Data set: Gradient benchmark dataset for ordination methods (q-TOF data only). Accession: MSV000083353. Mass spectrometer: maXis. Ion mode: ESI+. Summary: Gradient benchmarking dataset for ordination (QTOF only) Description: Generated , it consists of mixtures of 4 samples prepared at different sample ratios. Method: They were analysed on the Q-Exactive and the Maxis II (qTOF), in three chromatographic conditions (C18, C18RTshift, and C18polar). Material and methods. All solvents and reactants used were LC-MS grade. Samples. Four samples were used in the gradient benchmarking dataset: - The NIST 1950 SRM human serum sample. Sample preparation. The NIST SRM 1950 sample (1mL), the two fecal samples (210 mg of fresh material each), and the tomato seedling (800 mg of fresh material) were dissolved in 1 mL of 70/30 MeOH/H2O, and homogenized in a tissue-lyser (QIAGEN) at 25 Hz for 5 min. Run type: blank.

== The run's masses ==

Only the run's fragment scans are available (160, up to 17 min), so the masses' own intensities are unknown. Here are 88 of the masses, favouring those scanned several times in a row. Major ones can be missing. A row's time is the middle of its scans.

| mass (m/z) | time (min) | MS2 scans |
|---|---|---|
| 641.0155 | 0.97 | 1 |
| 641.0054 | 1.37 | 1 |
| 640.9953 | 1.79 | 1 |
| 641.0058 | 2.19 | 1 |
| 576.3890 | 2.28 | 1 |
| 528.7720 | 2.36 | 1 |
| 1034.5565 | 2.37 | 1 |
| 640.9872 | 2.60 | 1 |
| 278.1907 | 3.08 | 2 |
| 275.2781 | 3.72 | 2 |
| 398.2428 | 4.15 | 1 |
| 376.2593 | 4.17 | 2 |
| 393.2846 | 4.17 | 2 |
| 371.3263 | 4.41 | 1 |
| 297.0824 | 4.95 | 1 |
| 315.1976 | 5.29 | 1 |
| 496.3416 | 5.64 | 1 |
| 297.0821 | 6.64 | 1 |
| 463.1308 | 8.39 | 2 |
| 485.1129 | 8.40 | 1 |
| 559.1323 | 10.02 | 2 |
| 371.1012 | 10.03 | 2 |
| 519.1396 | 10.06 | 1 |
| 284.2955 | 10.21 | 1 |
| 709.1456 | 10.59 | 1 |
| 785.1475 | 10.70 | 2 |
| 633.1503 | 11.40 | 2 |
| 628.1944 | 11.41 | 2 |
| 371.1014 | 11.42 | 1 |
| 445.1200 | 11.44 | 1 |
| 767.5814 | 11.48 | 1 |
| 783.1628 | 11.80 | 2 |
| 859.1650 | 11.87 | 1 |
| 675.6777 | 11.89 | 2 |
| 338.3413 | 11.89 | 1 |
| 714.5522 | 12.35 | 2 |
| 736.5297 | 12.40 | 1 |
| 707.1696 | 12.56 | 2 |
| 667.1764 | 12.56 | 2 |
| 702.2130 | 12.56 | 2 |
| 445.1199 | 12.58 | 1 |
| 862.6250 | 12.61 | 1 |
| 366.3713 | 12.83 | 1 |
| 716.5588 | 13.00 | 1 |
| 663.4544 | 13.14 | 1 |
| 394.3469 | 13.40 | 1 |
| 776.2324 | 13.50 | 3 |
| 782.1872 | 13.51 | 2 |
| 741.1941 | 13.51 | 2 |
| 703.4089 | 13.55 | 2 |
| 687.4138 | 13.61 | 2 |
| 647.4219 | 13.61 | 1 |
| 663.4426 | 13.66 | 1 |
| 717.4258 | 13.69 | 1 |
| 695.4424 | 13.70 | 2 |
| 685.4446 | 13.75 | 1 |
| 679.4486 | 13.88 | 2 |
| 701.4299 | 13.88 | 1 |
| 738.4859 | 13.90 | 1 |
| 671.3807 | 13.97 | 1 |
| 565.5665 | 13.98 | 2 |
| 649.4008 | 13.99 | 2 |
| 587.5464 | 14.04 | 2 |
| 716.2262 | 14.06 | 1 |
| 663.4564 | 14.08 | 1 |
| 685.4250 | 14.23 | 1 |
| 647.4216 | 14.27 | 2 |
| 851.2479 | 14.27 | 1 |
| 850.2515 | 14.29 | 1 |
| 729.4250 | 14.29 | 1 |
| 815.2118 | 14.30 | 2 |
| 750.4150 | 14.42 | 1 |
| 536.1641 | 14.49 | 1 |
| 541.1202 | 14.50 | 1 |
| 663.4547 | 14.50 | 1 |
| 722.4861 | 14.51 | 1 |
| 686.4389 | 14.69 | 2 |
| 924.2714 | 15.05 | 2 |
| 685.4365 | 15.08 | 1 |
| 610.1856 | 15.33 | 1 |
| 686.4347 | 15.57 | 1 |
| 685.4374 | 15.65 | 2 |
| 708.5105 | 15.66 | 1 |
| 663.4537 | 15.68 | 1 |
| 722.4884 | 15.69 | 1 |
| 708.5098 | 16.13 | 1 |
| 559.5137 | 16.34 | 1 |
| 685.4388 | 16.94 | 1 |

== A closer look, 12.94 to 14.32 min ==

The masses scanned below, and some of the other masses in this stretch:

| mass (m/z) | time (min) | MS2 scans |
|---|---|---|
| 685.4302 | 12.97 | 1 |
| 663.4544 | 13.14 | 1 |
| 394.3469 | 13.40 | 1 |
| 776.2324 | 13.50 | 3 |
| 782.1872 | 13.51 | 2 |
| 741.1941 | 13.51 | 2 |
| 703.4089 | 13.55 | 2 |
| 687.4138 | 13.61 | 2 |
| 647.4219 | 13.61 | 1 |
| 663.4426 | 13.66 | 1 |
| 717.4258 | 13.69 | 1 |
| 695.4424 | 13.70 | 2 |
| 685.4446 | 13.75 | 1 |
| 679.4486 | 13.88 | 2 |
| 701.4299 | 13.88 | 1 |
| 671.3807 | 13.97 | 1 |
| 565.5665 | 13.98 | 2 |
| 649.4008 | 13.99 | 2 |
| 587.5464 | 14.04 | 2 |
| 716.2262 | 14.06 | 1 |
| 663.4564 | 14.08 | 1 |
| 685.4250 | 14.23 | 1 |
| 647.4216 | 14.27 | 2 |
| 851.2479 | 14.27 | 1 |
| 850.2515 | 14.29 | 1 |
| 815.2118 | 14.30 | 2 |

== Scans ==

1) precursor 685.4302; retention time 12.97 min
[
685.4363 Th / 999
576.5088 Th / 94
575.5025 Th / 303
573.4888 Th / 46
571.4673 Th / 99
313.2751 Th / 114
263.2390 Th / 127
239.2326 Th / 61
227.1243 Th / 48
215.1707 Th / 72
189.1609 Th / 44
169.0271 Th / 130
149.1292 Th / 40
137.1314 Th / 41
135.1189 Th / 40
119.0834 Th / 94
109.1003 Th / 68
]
Ion formula probably C42H63NaO4P+. This ion alone may not settle the call.

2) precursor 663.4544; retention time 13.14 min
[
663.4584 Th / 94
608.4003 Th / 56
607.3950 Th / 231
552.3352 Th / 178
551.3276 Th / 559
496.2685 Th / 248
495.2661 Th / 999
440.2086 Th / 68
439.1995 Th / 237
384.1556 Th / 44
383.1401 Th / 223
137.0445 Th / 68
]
Likely Tris(2,4-di-tert-butylphenyl)phosphate, CC(C)(C)c1ccc(OP(=O)(Oc2ccc(C(C)(C)C)cc2C(C)(C)C)Oc2ccc(C(C)(C)C)cc2C(C)(C)C)c(C(C)(C)C)c1 (C42H63O4P, [M+H]+). Estimated probability 0.83.
Assigned peaks: 663.4584 precursor | 607.3950 C38H56O4P+ | 551.3276 C34H48O4P+ | 495.2661 C30H40O4P+ | 439.1995 C26H32O4P+ | 383.1401 C22H24O4P+
Possible structures for C42H63O4P [M+H]+ (probability): 0.83 Tris(2,4-di-tert-butylphenyl)phosphate, CC(C)(C)c1ccc(OP(=O)(Oc2ccc(C(C)(C)C)cc2C(C)(C)C)Oc2ccc(C(C)(C)C)cc2C(C)(C)C)c(C(C)(C)C)c1 | 0.17 something else

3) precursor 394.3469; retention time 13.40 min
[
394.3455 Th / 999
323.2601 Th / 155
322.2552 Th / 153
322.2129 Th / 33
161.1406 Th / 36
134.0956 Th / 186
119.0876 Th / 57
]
Ion C28H44N+, likely [M+H]+ of C28H43N; structure open. Estimated probability 0.88. Likely class: Benzene and substituted derivatives.
Assigned peaks: 394.3455 precursor | 322.2552 C23H32N+ | 134.0956 C9H12N+

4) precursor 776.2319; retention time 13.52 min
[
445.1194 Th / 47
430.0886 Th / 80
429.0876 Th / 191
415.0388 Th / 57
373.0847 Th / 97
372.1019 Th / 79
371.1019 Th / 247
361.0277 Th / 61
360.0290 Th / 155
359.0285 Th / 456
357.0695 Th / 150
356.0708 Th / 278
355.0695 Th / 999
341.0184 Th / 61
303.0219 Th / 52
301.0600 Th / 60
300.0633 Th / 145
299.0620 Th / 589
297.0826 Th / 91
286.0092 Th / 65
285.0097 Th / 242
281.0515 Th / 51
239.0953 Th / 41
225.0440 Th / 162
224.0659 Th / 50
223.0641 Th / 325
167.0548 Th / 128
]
Likely siloxane background ion. Estimated probability 0.95.

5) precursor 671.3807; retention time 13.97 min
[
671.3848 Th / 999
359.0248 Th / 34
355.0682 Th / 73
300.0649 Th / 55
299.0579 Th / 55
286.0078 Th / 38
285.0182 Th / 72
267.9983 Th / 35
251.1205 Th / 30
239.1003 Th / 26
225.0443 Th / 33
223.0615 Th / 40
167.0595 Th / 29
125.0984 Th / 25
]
Ion formula probably C38H56ClN2O6+. A better scan would help confirm this. Estimated probability 0.70.
Assigned peaks: 671.3848 precursor | 267.9983 C11H7ClNO5+ | 239.1003 C11H15N2O4+
Possible structures for C38H55ClN2O6 [M+H]+ (probability): 0.14 CCCCCCCCC=CCCCCCCCC(=O)NCCOCc1nc(C)c(C(=O)OC)c(-c2ccccc2Cl)c1C(=O)OCC (in silico) | 0.86 something else

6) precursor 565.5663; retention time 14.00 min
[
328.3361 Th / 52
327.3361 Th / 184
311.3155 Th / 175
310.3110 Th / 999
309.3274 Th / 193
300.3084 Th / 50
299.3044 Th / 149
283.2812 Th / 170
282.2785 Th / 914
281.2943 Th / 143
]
[M+H]+ of C36H72N2O2; a weak lead is N-[2-(hexadecanoylamino)ethyl]octadecanamide, CCCCCCCCCCCCCCCCCC(=O)NCCNC(=O)CCCCCCCCCCCCCCC or something close to it. Estimated probability 0.52. Likely class: Fatty Acyls.
Assigned peaks: 327.3361 C20H43N2O+ | 310.3110 C20H40NO+ | 309.3274 C20H41N2+ | 299.3044 C18H39N2O+ | 282.2785 C18H36NO+ | 281.2943 C18H37N2+
Possible structures for C36H72N2O2 [M+H]+ (probability): 0.43 N-[2-(hexadecanoylamino)ethyl]octadecanamide, CCCCCCCCCCCCCCCCCC(=O)NCCNC(=O)CCCCCCCCCCCCCCC | 0.57 something else

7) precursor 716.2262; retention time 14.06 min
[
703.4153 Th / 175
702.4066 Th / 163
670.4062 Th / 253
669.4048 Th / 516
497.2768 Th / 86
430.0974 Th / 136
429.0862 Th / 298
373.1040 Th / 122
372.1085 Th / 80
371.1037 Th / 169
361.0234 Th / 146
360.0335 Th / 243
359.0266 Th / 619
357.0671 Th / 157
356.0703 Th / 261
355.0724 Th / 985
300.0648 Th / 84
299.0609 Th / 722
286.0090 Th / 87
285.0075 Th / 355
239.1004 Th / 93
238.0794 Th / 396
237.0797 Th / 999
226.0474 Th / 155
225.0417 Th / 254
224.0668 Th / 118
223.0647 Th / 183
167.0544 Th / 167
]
Likely siloxane background ion. Estimated probability 0.95.

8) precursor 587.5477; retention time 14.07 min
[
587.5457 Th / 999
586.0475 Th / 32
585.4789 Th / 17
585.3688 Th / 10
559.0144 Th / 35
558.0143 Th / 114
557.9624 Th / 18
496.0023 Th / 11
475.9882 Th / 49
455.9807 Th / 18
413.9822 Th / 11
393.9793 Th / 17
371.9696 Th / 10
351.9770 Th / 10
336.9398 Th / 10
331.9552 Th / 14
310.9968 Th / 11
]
Appears at about the same time as scan 6, and together they fit one molecule, C36H72N2O2, as [M+H]+ there and [M+Na]+ here. So this ion is probably C36H72N2NaO2+.

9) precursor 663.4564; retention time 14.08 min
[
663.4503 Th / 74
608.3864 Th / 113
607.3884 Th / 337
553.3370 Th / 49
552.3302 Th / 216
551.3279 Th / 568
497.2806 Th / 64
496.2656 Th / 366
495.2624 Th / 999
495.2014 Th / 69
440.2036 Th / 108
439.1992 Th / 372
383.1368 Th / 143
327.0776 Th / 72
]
Likely Tris(2,4-di-tert-butylphenyl)phosphate, CC(C)(C)c1ccc(OP(=O)(Oc2ccc(C(C)(C)C)cc2C(C)(C)C)Oc2ccc(C(C)(C)C)cc2C(C)(C)C)c(C(C)(C)C)c1 (C42H63O4P, [M+H]+). Estimated probability 0.84. Likely class: Organic phosphoric acids and derivatives.
Assigned peaks: 663.4503 precursor | 607.3884 C38H56O4P+ | 551.3279 C34H48O4P+ | 497.2806 C30H42O4P+ | 495.2624 C30H40O4P+ | 439.1992 C26H32O4P+ | 383.1368 C22H24O4P+
Possible structures for C42H63O4P [M+H]+ (probability): 0.84 Tris(2,4-di-tert-butylphenyl)phosphate, CC(C)(C)c1ccc(OP(=O)(Oc2ccc(C(C)(C)C)cc2C(C)(C)C)Oc2ccc(C(C)(C)C)cc2C(C)(C)C)c(C(C)(C)C)c1 | 0.16 something else

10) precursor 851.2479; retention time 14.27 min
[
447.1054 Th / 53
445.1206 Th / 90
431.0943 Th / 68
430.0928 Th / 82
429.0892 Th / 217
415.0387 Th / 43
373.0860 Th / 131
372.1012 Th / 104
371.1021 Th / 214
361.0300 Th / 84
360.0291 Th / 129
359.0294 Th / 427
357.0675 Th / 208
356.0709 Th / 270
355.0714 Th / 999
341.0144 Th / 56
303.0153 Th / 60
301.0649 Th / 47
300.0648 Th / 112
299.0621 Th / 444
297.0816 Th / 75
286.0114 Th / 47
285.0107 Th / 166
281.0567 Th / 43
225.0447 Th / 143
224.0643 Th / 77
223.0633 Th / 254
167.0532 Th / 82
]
Likely siloxane background ion. Estimated probability 0.95.

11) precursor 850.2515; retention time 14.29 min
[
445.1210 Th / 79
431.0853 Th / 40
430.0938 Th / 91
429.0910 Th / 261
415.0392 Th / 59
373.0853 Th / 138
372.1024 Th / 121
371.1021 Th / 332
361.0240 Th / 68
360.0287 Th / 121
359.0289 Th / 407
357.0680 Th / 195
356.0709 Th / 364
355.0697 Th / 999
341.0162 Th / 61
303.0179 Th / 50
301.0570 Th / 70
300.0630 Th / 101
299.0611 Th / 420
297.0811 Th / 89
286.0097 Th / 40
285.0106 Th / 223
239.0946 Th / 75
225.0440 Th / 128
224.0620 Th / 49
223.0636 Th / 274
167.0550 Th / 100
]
Likely siloxane background ion. Estimated probability 0.95.

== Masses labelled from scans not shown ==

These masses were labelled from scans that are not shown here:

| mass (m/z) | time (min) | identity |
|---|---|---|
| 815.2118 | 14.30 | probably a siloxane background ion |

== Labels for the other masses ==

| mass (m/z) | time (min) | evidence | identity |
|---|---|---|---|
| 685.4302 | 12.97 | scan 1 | tentatively C42H63NaO4P+ |
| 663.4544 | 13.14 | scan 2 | likely Tris(2,4-di-tert-butylphenyl)phosphate, C42H63O4P [M+H]+, usually a lab contaminant |
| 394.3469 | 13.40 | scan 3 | probably C28H43N [M+H]+ |
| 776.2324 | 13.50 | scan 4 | probably a siloxane background ion |
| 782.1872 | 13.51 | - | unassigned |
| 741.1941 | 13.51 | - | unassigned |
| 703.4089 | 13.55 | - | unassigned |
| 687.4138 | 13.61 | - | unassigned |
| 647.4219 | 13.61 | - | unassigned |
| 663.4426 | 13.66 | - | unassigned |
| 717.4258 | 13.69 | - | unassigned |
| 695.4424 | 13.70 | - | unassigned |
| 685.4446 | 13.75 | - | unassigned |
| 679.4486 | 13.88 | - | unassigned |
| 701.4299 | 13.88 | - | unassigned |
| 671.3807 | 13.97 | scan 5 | tentatively C38H56ClN2O6+ |
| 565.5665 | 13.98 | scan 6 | tentatively N-[2-(hexadecanoylamino)ethyl]octadecanamide or an isomer, C36H72N2O2 [M+H]+, usually a lab contaminant |
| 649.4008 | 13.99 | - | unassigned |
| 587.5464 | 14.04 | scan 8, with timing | probably [M+Na]+ of the molecule that gives 565.5665 (tentatively N-[2-(hexadecanoylamino)ethyl]octadecanamide or an isomer), usually a lab contaminant |
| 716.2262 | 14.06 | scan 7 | probably a siloxane background ion |
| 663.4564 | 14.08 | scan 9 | likely Tris(2,4-di-tert-butylphenyl)phosphate, C42H63O4P [M+H]+, usually a lab contaminant |
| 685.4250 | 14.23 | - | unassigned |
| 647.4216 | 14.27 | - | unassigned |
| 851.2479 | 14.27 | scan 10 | probably a siloxane background ion |
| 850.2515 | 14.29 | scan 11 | probably a siloxane background ion |

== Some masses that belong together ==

- At 13.98 min, 2 masses probably come from one molecule, tentatively N-[2-(hexadecanoylamino)ethyl]octadecanamide or an isomer (C36H72N2O2), usually a lab contaminant: 565.5665 [M+H]+ and 587.5464 [M+Na]+.